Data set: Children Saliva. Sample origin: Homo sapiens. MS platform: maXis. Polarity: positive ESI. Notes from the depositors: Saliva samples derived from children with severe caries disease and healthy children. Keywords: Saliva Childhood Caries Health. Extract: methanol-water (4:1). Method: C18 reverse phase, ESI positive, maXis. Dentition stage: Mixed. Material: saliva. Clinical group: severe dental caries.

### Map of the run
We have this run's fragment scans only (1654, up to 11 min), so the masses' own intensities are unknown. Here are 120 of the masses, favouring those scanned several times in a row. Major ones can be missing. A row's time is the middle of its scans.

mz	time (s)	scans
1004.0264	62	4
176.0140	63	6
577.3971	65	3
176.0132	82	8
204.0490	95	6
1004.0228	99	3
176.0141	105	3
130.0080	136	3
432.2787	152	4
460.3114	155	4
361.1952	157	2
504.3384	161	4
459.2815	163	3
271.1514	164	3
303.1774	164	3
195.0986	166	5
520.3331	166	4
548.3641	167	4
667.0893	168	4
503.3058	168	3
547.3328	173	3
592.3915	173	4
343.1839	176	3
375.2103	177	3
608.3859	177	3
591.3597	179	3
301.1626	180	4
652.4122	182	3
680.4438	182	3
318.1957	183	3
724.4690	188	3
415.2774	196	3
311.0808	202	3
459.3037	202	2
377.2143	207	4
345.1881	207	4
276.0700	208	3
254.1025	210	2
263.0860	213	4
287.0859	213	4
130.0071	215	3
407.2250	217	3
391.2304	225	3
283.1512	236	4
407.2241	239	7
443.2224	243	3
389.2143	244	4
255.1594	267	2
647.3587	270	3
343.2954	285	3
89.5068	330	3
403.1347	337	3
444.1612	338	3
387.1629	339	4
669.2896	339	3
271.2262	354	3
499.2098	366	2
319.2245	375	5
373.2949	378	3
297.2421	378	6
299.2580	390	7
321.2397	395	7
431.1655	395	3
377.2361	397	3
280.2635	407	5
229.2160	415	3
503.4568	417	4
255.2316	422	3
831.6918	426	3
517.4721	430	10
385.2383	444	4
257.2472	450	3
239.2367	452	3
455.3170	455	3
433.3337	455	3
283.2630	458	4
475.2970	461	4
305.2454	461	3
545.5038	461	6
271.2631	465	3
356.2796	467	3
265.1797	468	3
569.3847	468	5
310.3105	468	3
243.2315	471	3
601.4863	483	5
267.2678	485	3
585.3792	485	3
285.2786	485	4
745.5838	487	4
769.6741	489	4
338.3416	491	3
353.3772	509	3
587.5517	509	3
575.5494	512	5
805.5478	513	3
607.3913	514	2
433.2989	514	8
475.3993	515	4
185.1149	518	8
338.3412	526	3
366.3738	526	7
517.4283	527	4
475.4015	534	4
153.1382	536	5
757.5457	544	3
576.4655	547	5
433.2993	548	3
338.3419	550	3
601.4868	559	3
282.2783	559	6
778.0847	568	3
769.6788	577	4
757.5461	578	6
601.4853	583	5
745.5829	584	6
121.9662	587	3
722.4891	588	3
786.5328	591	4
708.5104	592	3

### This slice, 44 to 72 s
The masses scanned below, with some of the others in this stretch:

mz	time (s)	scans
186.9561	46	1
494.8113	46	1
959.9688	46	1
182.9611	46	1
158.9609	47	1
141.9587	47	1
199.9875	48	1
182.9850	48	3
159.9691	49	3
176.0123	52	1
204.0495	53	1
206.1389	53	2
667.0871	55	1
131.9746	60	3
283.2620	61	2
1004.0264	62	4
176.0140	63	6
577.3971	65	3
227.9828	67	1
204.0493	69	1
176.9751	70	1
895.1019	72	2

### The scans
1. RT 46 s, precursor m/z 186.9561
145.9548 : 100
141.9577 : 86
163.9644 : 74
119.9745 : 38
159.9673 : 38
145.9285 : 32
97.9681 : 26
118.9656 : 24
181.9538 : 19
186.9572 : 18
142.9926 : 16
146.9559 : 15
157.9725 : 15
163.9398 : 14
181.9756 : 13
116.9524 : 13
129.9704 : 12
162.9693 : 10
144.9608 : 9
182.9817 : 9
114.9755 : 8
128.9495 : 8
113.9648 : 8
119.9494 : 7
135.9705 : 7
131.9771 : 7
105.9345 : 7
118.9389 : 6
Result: Likely inorganic or metal-containing ion. Estimated probability 0.80.

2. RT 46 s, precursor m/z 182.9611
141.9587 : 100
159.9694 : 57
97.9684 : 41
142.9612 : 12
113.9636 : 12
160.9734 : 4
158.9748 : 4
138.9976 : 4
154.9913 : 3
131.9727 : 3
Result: Likely inorganic or metal-containing ion. Estimated probability 0.80.

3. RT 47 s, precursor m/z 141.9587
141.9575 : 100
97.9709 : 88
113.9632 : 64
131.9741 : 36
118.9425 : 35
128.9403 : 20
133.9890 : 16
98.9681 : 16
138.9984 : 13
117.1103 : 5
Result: Likely inorganic or metal-containing ion. Estimated probability 0.80.

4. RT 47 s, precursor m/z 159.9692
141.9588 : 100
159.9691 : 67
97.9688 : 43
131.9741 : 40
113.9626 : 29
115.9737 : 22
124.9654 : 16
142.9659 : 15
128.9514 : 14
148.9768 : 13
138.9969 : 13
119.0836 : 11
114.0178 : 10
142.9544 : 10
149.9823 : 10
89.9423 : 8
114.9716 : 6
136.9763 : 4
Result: Likely inorganic or metal-containing ion. Estimated probability 0.80.

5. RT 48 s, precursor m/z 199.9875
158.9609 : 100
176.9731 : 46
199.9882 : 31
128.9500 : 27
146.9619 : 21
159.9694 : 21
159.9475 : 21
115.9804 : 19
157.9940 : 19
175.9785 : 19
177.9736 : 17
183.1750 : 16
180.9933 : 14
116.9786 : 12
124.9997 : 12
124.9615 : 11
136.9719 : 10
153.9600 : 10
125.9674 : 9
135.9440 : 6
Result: Likely inorganic or metal-containing ion. Estimated probability 0.80.

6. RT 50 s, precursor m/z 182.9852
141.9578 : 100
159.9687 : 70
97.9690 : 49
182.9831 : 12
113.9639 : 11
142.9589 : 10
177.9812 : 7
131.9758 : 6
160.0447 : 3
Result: Likely inorganic or metal-containing ion. Estimated probability 0.80.

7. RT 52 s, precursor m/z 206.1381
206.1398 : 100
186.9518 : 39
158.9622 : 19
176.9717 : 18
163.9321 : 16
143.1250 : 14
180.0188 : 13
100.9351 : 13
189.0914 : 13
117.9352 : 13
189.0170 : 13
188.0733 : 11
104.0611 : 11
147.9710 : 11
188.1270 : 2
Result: Composition C9H20NO4+; not identified further. A better scan would help confirm this. Much of the strong signal is not assigned to this ion.

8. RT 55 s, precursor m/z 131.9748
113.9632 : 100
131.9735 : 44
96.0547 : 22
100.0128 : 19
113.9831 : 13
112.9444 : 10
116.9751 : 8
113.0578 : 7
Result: Tentative composition C3H2NO3S+. A better scan would help confirm this.

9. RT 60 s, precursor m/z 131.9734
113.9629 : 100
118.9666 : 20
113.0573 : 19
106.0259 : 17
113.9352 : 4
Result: Likely inorganic or metal-containing ion. A better scan would help confirm this. Estimated probability 0.52.

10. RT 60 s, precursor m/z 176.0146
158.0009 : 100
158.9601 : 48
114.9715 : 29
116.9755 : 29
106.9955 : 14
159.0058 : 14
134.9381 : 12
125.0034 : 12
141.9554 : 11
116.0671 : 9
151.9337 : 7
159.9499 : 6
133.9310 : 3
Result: Likely inorganic or metal-containing ion. Estimated probability 0.80.

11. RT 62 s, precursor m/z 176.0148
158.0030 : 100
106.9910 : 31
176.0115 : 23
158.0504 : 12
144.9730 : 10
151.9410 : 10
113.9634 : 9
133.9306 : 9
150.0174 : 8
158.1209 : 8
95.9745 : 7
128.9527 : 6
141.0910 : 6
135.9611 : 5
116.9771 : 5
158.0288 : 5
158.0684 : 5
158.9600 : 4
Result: Likely inorganic or metal-containing ion. A better scan would help confirm this. Estimated probability 0.78.

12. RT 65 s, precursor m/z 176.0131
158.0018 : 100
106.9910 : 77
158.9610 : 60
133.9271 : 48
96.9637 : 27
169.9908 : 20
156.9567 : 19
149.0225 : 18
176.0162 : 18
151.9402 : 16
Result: Likely inorganic or metal-containing ion. A better scan would help confirm this. Estimated probability 0.74.

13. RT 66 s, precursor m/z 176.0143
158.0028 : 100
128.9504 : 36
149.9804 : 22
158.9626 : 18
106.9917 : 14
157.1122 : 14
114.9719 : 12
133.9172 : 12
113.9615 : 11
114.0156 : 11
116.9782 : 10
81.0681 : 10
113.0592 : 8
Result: Likely inorganic or metal-containing ion. A better scan would help confirm this. Estimated probability 0.78.

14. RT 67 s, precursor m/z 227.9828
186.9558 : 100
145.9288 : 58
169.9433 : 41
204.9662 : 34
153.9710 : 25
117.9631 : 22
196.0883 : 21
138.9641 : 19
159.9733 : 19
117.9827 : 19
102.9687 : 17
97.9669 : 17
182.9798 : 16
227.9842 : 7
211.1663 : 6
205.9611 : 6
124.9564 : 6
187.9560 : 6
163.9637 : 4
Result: Likely inorganic or metal-containing ion. A better scan would help confirm this. Estimated probability 0.71.

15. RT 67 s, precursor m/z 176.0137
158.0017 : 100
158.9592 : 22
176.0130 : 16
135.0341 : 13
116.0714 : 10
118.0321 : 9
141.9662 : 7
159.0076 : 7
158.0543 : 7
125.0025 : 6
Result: Likely inorganic or metal-containing ion. A better scan would help confirm this. Estimated probability 0.73.

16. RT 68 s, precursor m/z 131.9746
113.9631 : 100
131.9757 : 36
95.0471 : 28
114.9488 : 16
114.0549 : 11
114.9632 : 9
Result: Tentative composition C3H2NO3S+. A better scan would help confirm this.

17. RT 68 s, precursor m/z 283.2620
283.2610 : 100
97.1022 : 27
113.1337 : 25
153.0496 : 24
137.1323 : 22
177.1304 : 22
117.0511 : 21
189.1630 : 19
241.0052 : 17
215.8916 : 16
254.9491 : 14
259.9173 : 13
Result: Tentative composition C18H35O2+. A better scan would help confirm this.

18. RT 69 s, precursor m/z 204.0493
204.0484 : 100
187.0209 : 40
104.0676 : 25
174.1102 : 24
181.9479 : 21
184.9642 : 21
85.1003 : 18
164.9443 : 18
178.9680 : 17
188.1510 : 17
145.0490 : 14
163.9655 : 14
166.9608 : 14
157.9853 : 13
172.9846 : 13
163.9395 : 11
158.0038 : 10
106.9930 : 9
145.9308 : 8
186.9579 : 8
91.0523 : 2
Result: Composition C8H11FNO2S+; not identified further. A better scan would help confirm this. Much of the strong signal is not assigned to this ion.

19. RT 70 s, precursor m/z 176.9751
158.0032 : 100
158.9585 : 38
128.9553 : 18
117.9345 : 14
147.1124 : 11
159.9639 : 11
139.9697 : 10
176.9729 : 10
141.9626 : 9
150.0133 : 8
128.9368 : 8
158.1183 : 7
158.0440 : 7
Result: No confident match or formula.

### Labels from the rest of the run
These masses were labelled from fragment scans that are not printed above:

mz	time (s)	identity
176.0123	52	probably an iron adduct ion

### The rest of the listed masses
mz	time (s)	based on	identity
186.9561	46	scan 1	probably an inorganic or metal-containing ion
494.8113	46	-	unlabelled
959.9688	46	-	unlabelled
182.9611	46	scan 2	probably an inorganic or metal-containing ion
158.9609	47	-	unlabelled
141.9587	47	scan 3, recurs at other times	probably an inorganic or metal-containing ion (perhaps background, or a peak's tail)
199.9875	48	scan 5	probably an inorganic or metal-containing ion
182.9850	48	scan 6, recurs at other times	probably an inorganic or metal-containing ion (perhaps background, or a peak's tail)
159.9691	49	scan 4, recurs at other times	probably an inorganic or metal-containing ion (perhaps background, or a peak's tail)
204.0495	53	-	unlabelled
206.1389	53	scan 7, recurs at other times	probably C9H20NO4+ (the spectrum may be mixed) (perhaps background, or a peak's tail)
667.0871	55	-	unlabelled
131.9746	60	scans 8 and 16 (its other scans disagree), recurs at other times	tentatively C3H2NO3S+ (perhaps background, or a peak's tail)
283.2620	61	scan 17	tentatively C18H35O2+
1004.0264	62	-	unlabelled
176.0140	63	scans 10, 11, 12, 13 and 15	probably an inorganic or metal-containing ion
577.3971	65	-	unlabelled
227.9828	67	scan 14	probably an inorganic or metal-containing ion
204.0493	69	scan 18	probably C8H11FNO2S+ (the spectrum may be mixed)
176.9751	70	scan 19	unlabelled
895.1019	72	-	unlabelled